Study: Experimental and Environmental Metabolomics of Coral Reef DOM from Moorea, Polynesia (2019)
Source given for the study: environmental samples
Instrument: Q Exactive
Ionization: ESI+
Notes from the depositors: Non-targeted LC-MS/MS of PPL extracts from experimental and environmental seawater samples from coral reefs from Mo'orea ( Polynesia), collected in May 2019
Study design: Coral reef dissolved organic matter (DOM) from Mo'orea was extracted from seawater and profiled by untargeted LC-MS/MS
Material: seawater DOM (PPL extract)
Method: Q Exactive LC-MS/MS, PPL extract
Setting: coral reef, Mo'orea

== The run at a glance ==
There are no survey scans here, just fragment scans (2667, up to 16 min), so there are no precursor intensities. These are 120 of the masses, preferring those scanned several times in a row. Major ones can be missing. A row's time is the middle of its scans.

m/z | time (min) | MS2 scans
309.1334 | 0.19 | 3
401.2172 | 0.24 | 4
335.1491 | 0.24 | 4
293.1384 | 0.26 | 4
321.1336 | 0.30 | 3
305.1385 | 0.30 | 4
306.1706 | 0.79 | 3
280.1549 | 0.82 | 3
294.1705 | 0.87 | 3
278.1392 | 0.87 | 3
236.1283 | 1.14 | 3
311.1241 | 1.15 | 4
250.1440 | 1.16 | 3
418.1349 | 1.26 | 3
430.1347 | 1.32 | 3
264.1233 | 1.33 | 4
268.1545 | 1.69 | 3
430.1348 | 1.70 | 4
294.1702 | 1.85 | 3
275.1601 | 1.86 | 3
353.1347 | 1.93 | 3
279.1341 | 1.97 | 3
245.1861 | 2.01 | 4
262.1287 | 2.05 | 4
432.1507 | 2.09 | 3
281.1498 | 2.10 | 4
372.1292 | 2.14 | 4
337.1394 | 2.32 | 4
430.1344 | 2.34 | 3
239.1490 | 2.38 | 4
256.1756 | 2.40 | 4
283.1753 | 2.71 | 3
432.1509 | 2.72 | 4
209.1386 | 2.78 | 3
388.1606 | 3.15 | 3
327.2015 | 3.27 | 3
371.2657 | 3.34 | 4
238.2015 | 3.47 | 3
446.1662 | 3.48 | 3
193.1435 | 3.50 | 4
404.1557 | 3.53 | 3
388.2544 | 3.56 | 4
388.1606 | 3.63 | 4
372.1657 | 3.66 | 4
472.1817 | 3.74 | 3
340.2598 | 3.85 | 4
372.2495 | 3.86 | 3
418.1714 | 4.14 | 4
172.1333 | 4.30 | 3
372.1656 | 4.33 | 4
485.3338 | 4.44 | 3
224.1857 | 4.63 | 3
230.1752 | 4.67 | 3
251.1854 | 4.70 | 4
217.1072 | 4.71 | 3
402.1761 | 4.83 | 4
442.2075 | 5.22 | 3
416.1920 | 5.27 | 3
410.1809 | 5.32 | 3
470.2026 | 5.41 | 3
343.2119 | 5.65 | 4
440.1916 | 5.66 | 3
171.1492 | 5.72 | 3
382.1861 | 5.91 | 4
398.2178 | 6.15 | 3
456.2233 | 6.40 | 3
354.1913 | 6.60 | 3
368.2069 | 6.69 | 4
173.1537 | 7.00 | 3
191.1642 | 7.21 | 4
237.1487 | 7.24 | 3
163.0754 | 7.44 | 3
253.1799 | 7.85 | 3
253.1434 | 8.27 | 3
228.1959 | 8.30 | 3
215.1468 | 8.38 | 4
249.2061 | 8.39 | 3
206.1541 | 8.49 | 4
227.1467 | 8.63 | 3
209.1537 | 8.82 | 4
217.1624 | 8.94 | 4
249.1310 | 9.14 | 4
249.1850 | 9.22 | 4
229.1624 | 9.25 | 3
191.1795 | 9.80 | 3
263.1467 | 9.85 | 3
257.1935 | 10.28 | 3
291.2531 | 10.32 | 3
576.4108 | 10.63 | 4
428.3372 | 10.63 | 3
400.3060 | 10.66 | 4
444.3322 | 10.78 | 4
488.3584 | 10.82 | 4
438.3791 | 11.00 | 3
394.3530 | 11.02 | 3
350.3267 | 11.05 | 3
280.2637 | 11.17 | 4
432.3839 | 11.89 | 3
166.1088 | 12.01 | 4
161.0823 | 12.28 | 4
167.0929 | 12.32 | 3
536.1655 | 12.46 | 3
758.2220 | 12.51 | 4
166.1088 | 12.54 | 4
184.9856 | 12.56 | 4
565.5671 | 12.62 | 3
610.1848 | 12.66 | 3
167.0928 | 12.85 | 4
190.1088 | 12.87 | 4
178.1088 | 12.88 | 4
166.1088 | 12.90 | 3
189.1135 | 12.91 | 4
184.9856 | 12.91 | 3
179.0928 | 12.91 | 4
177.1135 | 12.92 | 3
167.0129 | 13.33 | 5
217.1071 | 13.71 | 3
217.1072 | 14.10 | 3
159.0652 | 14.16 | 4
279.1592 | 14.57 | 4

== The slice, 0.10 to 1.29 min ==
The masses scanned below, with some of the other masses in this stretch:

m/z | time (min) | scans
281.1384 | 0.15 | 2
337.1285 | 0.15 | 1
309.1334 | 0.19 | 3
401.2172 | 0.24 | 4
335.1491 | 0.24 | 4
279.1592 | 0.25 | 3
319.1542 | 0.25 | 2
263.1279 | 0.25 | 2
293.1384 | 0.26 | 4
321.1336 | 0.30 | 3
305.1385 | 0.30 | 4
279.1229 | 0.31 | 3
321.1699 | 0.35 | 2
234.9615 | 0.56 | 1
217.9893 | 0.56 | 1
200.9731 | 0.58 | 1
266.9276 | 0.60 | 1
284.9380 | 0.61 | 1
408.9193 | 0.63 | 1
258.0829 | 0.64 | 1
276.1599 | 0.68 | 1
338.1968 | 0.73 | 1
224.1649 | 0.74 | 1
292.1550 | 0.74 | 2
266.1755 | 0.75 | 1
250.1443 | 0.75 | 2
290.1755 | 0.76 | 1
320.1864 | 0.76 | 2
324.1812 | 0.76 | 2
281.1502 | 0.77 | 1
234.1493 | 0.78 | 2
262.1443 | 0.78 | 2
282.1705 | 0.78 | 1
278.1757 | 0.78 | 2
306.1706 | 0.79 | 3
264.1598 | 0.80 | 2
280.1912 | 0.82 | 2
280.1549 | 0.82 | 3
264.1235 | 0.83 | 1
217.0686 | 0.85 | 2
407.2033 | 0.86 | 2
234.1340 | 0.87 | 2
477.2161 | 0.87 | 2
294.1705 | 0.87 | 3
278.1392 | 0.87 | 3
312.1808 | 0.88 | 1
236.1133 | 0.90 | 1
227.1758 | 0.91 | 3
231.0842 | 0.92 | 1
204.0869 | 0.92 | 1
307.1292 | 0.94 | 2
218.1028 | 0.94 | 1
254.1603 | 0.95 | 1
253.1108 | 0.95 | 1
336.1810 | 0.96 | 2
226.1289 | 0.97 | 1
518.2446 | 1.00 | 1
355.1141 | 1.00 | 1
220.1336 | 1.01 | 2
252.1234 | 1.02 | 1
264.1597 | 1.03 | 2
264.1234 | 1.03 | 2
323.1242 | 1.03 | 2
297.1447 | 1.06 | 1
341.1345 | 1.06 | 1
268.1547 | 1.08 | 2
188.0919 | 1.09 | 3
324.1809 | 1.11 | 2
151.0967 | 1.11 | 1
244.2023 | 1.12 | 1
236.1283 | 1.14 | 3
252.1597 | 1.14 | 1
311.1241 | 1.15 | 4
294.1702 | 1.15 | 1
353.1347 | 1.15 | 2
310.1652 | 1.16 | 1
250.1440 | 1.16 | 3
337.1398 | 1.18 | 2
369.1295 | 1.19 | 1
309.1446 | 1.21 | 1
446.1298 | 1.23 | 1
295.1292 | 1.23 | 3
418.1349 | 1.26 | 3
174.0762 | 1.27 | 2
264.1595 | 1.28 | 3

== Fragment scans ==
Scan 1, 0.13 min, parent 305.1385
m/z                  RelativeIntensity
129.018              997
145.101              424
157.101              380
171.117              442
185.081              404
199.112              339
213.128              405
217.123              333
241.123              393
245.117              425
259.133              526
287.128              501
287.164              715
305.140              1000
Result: Composition C17H21O5+; not identified further.
Peaks: 305.140 C17H21O5+ (precursor); 287.128 C17H19O4+ loss of H2O; 259.133 C16H19O3+ loss of CH2O2; 245.117 C15H17O3+ loss of C2H4O2; 241.123 C16H17O2+ loss of CH2O2 + H2O; 217.123 C14H17O2+ loss of C3H4O3; 213.128 C15H17O+ loss of C2H4O4; 199.112 C14H15O+; 185.081 C9H13O4+; 171.117 C13H15+; 157.101 C12H13+; 145.101 C11H13+; 129.018 C5H5O4+

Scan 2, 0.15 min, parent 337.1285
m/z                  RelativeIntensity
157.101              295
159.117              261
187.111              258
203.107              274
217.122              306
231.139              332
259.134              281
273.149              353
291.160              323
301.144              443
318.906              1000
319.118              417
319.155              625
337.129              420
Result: Best ion formula, uncertain: C17H21O7+.
Peaks: 337.129 C17H21O7+ (precursor); 319.118 C17H19O6+ loss of H2O; 259.134 C16H19O3+ loss of CH2O4; 231.139 C15H19O2+; 217.122 C14H17O2+; 203.107 C13H15O2+; 187.111 C13H15O+; 159.117 C12H15+; 157.101 C12H13+

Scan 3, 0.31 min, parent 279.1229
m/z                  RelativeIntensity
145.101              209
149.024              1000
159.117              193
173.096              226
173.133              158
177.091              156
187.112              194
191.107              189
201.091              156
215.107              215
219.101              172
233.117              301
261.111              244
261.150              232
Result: Ion C15H19O5+, likely [M+H]+ of C15H18O5; structure open.
Peaks: 233.117 C14H17O3+ loss of CH2O2; 219.101 C13H15O3+ loss of C2H4O2; 215.107 C14H15O2+ loss of CH2O2 + H2O; 201.091 C13H13O2+ loss of C2H6O3; 191.107 C12H15O2+ loss of C3H4O3; 187.112 C13H15O+ loss of C2H4O4; 177.091 C11H13O2+; 173.133 C13H17+; 173.096 C12H13O+; 159.117 C12H15+; 149.024 C8H5O3+; 145.101 C11H13+

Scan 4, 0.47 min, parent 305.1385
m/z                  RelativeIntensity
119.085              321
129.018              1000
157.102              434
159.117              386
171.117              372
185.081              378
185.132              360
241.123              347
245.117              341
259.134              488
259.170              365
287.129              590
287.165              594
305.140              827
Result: Composition C17H21O5+; not identified further.
Peaks: 305.140 C17H21O5+ (precursor); 287.129 C17H19O4+ loss of H2O; 259.134 C16H19O3+ loss of CH2O2; 245.117 C15H17O3+ loss of C2H4O2; 241.123 C16H17O2+ loss of CH2O2 + H2O; 185.132 C14H17+; 185.081 C9H13O4+; 171.117 C13H15+; 159.117 C12H15+; 157.102 C12H13+; 129.018 C5H5O4+; 119.085 C9H11+

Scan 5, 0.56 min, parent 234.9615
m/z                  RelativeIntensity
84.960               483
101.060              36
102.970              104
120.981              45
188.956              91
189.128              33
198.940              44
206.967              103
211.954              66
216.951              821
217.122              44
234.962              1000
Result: Likely inorganic or metal-containing ion.

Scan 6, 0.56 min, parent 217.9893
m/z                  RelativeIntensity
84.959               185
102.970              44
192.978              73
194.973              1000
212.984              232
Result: Likely inorganic or metal-containing ion.

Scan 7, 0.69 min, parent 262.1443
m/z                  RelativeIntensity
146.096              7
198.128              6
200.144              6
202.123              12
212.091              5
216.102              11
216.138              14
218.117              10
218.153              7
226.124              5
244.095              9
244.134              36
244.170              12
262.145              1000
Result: Composition C15H20NO3+; not identified further.
Peaks: 262.145 C15H20NO3+ (precursor); 244.134 C15H18NO2+ loss of H2O; 218.153 C14H20NO+ loss of CO2; 218.117 C13H16NO2+ loss of C2H4O; 216.138 C14H18NO+ loss of CH2O2; 216.102 C13H14NO2+ loss of C2H6O; 202.123 C13H16NO+ loss of C2H4O2; 200.144 C14H18N+ loss of CH2O3; 198.128 C14H16N+ loss of CH2O2 + H2O; 146.096 C10H12N+

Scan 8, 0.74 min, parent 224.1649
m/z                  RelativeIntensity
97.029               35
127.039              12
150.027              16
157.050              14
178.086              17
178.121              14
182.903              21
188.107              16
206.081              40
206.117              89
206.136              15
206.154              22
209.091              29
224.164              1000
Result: Best ion formula, uncertain: C13H22NO2+.

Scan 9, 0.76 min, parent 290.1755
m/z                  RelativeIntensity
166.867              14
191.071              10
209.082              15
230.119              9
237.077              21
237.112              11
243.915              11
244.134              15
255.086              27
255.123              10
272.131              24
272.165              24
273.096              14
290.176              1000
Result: Composition C17H24NO3+; not identified further.

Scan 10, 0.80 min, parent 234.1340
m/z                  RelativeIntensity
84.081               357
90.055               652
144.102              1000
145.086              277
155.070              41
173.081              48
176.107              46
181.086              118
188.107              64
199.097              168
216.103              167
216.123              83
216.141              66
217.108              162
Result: Composition C10H20NO5+; not identified further.
Peaks: 217.108 C10H17O5+ loss of NH3; 216.123 C10H18NO4+ loss of H2O; 199.097 C10H15O4+ loss of H2O + NH3; 181.086 C10H13O3+ loss of 2 H2O + NH3; 173.081 C8H13O4+ loss of C2H7NO; 155.070 C8H11O3+; 145.086 C7H13O3+ loss of C3H7NO2; 144.102 C7H14NO2+ loss of C3H6O3; 90.055 C3H8NO2+; 84.081 C5H10N+

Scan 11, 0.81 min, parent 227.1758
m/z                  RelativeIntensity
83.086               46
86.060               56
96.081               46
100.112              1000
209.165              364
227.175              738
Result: Composition C12H23N2O2+; not identified further.
Peaks: 227.175 C12H23N2O2+ (precursor); 209.165 C12H21N2O+ loss of H2O; 100.112 C6H14N+; 96.081 C6H10N+; 86.060 C4H8NO+; 83.086 C6H11+

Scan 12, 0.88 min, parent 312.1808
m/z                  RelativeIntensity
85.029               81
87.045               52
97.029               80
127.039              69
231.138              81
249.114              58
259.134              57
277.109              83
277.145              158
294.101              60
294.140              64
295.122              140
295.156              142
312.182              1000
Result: Ion C16H26NO5+, likely [M+NH4]+ of C16H22O5; structure open.

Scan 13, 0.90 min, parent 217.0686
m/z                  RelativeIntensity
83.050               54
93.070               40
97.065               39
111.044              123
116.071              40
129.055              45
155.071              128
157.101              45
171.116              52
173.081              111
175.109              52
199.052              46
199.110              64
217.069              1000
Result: Ion C7H14NaO6+, likely [M+Na]+ of C7H14O6; structure open.

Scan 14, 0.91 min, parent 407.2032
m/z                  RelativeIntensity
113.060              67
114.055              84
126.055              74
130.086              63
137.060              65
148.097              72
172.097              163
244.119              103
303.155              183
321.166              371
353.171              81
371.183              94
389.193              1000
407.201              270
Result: Formula candidates: C17H31N2O9+ 0.71. If right, neutral C17H30N2O9, [M+H]+. If C17H31N2O9+: assigned ions: 389.193 C17H29N2O8+, 353.171 C17H25N2O6+, 321.166 C13H25N2O7+, 303.155 C13H23N2O6+, 244.119 C11H18NO5+, 172.097 C8H14NO3+, 148.097 C6H14NO3+, 137.060 C8H9O2+, 130.086 C6H12NO2+, 126.055 C6H8NO2+, 114.055 C5H8NO2+, 113.060 C6H9O2+. Mass differences fit H2O to 389.193.

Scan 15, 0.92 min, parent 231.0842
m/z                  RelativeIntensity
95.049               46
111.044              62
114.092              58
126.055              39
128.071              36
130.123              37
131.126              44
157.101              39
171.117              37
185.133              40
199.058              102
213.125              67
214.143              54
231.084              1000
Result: Mass differences fit CH4O to 199.058. By mass alone: 171.117 C13H15+, 157.101 C12H13+, 128.071 C6H10NO2+, 126.055 C6H8NO2+, 95.049 C6H7O+.

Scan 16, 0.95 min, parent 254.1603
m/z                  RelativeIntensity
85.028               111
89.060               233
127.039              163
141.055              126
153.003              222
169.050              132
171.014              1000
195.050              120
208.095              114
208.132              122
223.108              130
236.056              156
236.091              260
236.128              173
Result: Best ion formula, uncertain: C10H24NO6+. This scan alone may not settle the call.

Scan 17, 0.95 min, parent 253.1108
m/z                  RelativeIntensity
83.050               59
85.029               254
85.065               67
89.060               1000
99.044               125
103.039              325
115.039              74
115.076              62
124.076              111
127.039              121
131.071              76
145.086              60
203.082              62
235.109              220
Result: By mass alone: 145.086 C7H13O3+, 131.071 C6H11O3+, 124.076 C7H10NO+, 115.076 C6H11O2+, 103.039 C4H7O3+, 89.060 C4H9O2+, 85.065 C5H9O+, 83.050 C5H7O+. Commonly read as 89.060 (polyethylene glycol unit), though other structures fit.

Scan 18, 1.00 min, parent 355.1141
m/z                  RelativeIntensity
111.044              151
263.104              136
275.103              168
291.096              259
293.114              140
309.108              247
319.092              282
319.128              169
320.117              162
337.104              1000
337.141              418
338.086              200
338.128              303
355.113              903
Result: Ion C15H19N2O8+, likely [M+H]+ of C15H18N2O8; structure open.
Peaks: 355.113 C15H19N2O8+ (precursor); 337.104 C15H17N2O7+ loss of H2O; 319.092 C15H15N2O6+ loss of 2 H2O; 309.108 C14H17N2O6+ loss of CH2O2; 293.114 C14H17N2O5+ loss of CH2O3; 275.103 C14H15N2O4+ loss of CH4O4; 111.044 C6H7O2+

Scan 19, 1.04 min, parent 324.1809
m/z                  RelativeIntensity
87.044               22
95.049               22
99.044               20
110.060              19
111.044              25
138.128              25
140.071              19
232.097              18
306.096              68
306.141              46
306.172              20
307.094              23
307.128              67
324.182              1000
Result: Best ion formula, uncertain: C17H26NO5+. This scan alone may not settle the call.
Peaks: 324.182 C17H26NO5+ (precursor); 111.044 C6H7O2+; 99.044 C5H7O2+; 95.049 C6H7O+; 87.044 C4H7O2+

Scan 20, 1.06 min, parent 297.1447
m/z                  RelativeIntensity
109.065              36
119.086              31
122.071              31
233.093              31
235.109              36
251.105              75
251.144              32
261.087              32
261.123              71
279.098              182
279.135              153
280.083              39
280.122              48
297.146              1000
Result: Best ion formula, uncertain: C14H21N2O5+.
Peaks: 297.146 C14H21N2O5+ (precursor); 279.135 C14H19N2O4+ loss of H2O; 261.123 C14H17N2O3+ loss of 2 H2O; 233.093 C12H13N2O3+; 119.086 C9H11+; 109.065 C7H9O+

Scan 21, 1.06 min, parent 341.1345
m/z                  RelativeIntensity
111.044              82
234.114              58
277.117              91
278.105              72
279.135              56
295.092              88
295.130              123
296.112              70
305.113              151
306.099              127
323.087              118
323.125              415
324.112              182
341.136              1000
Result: Ion C15H21N2O7+, likely [M+H]+ of C15H20N2O7; structure open. Likely class: Carboxylic acids and derivatives.
Peaks: 341.136 C15H21N2O7+ (precursor); 323.125 C15H19N2O6+ loss of H2O; 305.113 C15H17N2O5+ loss of 2 H2O; 295.130 C14H19N2O5+ loss of CH2O2; 295.092 C13H15N2O6+ loss of C2H6O; 279.135 C14H19N2O4+ loss of CH2O3; 111.044 C6H7O2+

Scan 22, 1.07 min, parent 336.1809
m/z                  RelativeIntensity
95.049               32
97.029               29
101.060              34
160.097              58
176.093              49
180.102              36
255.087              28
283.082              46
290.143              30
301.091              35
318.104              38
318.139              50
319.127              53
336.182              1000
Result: Best ion formula, uncertain: C18H26NO5+. This scan alone may not settle the call.
Peaks: 336.182 C18H26NO5+ (precursor); 180.102 C10H14NO2+; 176.093 C7H14NO4+; 160.097 C7H14NO3+; 101.060 C5H9O2+; 97.029 C5H5O2+; 95.049 C6H7O+

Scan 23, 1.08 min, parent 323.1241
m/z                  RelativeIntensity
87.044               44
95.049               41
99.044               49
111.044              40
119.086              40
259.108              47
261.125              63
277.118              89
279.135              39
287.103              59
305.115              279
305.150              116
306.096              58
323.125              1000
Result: Appears at about the same time as scan 21, and together they fit one molecule, C15H20N2O7, as [M+H]+ there and [M+H-H2O]+ here. The ion is then C15H19N2O6+.
Peaks: 323.125 C15H19N2O6+ (precursor); 287.103 C15H15N2O4+ loss of 2 H2O; 279.135 C14H19N2O4+ loss of CO2; 277.118 C14H17N2O4+ loss of CH2O2; 259.108 C14H15N2O3+ loss of CH2O2 + H2O; 119.086 C9H11+; 111.044 C6H7O2+; 99.044 C5H7O2+; 95.049 C6H7O+; 87.044 C4H7O2+

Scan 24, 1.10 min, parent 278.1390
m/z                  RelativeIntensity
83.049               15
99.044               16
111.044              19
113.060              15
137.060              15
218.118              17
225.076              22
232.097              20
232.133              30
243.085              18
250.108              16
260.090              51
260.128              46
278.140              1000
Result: Composition C15H20NO4+; not identified further.
Peaks: 278.140 C15H20NO4+ (precursor); 260.128 C15H18NO3+ loss of H2O; 250.108 C13H16NO4+ loss of C2H4; 232.133 C14H18NO2+ loss of CH2O2; 232.097 C13H14NO3+ loss of C2H6O; 218.118 C13H16NO2+ loss of C2H4O2; 137.060 C8H9O2+; 113.060 C6H9O2+; 111.044 C6H7O2+; 99.044 C5H7O2+; 83.049 C5H7O+

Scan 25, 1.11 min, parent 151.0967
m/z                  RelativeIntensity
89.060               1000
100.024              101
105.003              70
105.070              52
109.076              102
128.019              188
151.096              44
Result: Likely Triethylene glycol, OCCOCCOCCO (C6H14O4, [M+H]+).
Peaks: 151.096 C6H15O4+ (precursor); 89.060 C4H9O2+ from *CCOCCO
Chance of each structure for C6H14O4 [M+H]+: Triethylene glycol, OCCOCCOCCO, p=0.80; not listed, p=0.20

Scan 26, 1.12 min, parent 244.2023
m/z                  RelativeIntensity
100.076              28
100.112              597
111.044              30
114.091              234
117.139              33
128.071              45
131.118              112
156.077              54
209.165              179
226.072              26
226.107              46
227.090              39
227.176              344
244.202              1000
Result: Ion C12H26N3O2+, likely [M+H]+ of C12H25N3O2; structure open.
Peaks: 244.202 C12H26N3O2+ (precursor); 227.176 C12H23N2O2+ loss of NH3; 209.165 C12H21N2O+ loss of H2O + NH3; 131.118 C6H15N2O+; 128.071 C6H10NO2+; 117.139 C6H17N2+; 114.091 C6H12NO+; 111.044 C6H7O2+; 100.112 C6H14N+; 100.076 C5H10NO+
Chance of each structure for C12H25N3O2 [M+H]+: N'-(6-aminohexyl)hexanediamide, NCCCCCCNC(=O)CCCCC(N)=O, p=0.52; not listed, p=0.48

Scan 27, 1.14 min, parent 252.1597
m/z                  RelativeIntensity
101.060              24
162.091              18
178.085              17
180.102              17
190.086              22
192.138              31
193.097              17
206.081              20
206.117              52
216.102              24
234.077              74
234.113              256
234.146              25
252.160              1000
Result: Best ion formula, uncertain: C14H22NO3+.

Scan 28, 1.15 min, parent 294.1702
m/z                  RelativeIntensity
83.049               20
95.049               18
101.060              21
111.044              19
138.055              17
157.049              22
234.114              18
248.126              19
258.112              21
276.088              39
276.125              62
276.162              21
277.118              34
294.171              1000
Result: Best ion formula, uncertain: C16H24NO4+.

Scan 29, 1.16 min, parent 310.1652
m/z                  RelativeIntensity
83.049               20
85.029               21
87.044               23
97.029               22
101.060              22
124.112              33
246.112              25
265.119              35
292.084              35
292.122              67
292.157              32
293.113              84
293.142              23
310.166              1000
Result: Composition C16H24NO5+; not identified further. This ion alone may not settle the call.

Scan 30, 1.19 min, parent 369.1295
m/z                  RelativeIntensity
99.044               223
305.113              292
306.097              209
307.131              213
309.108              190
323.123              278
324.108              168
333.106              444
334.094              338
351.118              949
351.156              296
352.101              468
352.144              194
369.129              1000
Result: Ion C16H21N2O8+, likely [M+H]+ of C16H20N2O8; structure open. This scan alone may not settle the call.
Peaks: 369.129 C16H21N2O8+ (precursor); 351.118 C16H19N2O7+ loss of H2O; 324.108 C15H18NO7+ loss of CH3NO; 323.123 C15H19N2O6+ loss of CH2O2; 309.108 C14H17N2O6+ loss of C2H4O2; 306.097 C15H16NO6+ loss of CH5NO2; 305.113 C15H17N2O5+ loss of CH2O2 + H2O; 99.044 C5H7O2+

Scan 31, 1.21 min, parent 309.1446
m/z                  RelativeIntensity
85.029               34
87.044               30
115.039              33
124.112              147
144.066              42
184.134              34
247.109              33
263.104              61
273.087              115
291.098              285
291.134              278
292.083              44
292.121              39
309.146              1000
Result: Composition C15H21N2O5+; not identified further. This scan alone may not settle the call.
Peaks: 309.146 C15H21N2O5+ (precursor); 291.134 C15H19N2O4+ loss of H2O; 247.109 C13H15N2O3+ loss of C2H6O2; 184.134 C10H18NO2+; 144.066 C6H10NO3+; 124.112 C8H14N+; 115.039 C5H7O3+; 87.044 C4H7O2+; 85.029 C4H5O2+

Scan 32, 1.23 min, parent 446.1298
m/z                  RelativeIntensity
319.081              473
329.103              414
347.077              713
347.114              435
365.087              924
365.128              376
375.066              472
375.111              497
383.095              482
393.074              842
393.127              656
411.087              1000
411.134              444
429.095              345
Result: Best ion formula, uncertain: C18H24NO12+.
Peaks: 393.127 C15H23NO11+•; 365.087 C17H17O9+; 347.077 C17H15O8+; 319.081 C16H15O7+

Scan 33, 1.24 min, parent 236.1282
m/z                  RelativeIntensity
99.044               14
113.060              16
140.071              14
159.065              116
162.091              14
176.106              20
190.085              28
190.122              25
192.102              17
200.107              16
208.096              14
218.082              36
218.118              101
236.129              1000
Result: Ion C13H18NO3+, likely [M+H]+ of C13H17NO3; structure open.
Peaks: 236.129 C13H18NO3+ (precursor); 218.118 C13H16NO2+ loss of H2O; 208.096 C11H14NO3+ loss of C2H4; 200.107 C13H14NO+ loss of 2 H2O; 192.102 C11H14NO2+ loss of C2H4O; 176.106 C11H14NO+ loss of C2H4O2; 162.091 C10H12NO+ loss of C3H6O2; 140.071 C7H10NO2+ loss of C6H8O; 113.060 C6H9O2+; 99.044 C5H7O2+

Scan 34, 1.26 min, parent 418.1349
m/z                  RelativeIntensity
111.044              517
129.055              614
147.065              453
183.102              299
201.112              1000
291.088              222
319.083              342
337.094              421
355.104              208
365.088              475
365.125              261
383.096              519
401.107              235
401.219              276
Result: Ion C17H24NO11+, likely [M+NH4]+ of C17H20O11; structure open.
Peaks: 365.088 C17H17O9+ loss of 2 H2O + NH3; 201.112 C10H17O4+; 183.102 C10H15O3+; 147.065 C6H11O4+; 129.055 C6H9O3+; 111.044 C6H7O2+

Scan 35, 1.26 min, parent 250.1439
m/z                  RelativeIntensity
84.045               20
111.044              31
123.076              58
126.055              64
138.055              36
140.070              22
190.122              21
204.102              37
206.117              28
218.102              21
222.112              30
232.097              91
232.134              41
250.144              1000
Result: Best ion formula, uncertain: C14H20NO3+.
Peaks: 250.144 C14H20NO3+ (precursor); 232.134 C14H18NO2+ loss of H2O; 222.112 C12H16NO3+ loss of C2H4; 206.117 C12H16NO2+ loss of C2H4O; 204.102 C12H14NO2+ loss of C2H6O; 140.070 C7H10NO2+; 138.055 C7H8NO2+; 126.055 C6H8NO2+; 111.044 C6H7O2+; 84.045 C4H6NO+

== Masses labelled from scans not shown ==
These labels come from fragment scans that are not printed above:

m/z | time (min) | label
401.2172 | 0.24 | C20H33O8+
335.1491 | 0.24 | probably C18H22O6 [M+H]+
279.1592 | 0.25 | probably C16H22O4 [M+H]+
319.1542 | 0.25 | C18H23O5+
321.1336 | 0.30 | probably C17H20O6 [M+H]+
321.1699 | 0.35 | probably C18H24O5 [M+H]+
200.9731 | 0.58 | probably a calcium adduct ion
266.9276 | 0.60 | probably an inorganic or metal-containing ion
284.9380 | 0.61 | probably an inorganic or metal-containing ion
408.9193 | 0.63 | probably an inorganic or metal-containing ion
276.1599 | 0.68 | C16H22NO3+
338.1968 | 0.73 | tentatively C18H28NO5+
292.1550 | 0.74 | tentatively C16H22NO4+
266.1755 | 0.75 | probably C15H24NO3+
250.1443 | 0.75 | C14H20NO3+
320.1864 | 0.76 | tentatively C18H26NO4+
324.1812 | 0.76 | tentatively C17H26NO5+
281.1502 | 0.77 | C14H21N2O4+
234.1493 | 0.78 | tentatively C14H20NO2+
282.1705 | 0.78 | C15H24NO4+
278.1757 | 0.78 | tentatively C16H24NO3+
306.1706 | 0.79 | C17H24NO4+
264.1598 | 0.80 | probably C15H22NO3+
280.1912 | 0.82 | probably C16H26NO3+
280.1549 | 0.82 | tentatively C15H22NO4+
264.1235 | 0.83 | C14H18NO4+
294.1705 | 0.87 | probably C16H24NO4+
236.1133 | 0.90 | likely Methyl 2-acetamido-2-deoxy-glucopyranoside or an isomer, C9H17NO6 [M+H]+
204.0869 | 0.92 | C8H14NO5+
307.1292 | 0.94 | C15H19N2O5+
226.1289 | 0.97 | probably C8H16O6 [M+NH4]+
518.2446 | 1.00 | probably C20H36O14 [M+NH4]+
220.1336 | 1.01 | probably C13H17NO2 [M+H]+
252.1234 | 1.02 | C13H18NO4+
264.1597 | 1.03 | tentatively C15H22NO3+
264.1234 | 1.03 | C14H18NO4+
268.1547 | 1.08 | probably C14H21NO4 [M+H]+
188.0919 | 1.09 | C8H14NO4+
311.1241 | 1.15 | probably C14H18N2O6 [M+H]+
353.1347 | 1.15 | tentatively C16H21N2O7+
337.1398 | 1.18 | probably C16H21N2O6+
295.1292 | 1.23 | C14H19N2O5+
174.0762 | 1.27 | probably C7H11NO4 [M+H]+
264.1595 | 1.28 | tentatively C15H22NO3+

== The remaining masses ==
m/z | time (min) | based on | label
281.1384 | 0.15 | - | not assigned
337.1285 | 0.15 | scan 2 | tentatively C17H21O7+
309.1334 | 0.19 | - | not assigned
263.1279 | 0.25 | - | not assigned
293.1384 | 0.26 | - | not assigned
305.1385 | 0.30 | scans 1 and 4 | C17H21O5+
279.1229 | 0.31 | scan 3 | probably C15H18O5 [M+H]+
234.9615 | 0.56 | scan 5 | probably an inorganic or metal-containing ion
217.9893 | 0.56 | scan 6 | probably an inorganic or metal-containing ion
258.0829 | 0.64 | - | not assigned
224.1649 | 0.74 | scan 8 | tentatively C13H22NO2+
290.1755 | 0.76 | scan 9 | probably C17H24NO3+
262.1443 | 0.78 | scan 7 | C15H20NO3+
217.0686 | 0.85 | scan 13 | probably C7H14O6 [M+Na]+
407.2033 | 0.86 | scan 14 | not assigned
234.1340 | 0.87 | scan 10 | C10H20NO5+
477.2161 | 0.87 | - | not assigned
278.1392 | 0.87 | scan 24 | C15H20NO4+
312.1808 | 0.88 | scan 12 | probably C16H22O5 [M+NH4]+
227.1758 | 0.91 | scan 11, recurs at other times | C12H23N2O2+ (perhaps background, or a peak's tail)
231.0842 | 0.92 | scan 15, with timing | probably [M+Na]+ of the molecule that gives 226.1289 (C8H16O6)
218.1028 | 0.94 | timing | probably [M+H-H2O]+ of the molecule that gives 236.1133 (likely Methyl 2-acetamido-2-deoxy-glucopyranoside or an isomer)
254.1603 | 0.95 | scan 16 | tentatively C10H24NO6+
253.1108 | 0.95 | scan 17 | not assigned
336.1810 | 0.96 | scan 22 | tentatively C18H26NO5+
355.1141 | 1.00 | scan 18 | probably C15H18N2O8 [M+H]+
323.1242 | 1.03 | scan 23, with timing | probably [M+H-H2O]+ of the molecule that gives 341.1345 (C15H20N2O7)
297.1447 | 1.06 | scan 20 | tentatively C14H21N2O5+
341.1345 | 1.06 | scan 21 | probably C15H20N2O7 [M+H]+
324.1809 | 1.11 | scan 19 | tentatively C17H26NO5+
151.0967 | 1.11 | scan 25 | likely Triethylene glycol, C6H14O4 [M+H]+, usually a lab contaminant
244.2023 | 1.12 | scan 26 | probably C12H25N3O2 [M+H]+
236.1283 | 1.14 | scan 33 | probably C13H17NO3 [M+H]+
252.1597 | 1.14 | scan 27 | tentatively C14H22NO3+
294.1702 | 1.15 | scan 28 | tentatively C16H24NO4+
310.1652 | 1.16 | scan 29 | probably C16H24NO5+
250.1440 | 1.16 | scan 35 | tentatively C14H20NO3+
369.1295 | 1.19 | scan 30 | probably C16H20N2O8 [M+H]+
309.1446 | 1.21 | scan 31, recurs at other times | probably C15H21N2O5+ (perhaps background, or a peak's tail)
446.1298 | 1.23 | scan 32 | tentatively C18H24NO12+
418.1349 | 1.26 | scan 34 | probably C17H20O11 [M+NH4]+

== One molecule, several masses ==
- At 0.90 min, 2 masses probably come from one molecule, likely Methyl 2-acetamido-2-deoxy-glucopyranoside or an isomer (C9H17NO6): 236.1133 [M+H]+ and 218.1028 [M+H-H2O]+.
- At 0.97 min, 2 masses probably come from one molecule, C8H16O6: 226.1289 [M+NH4]+ and 231.0842 [M+Na]+.
- At 1.06 min, 2 masses probably come from one molecule, C15H20N2O7: 341.1345 [M+H]+ and 323.1242 [M+H-H2O]+.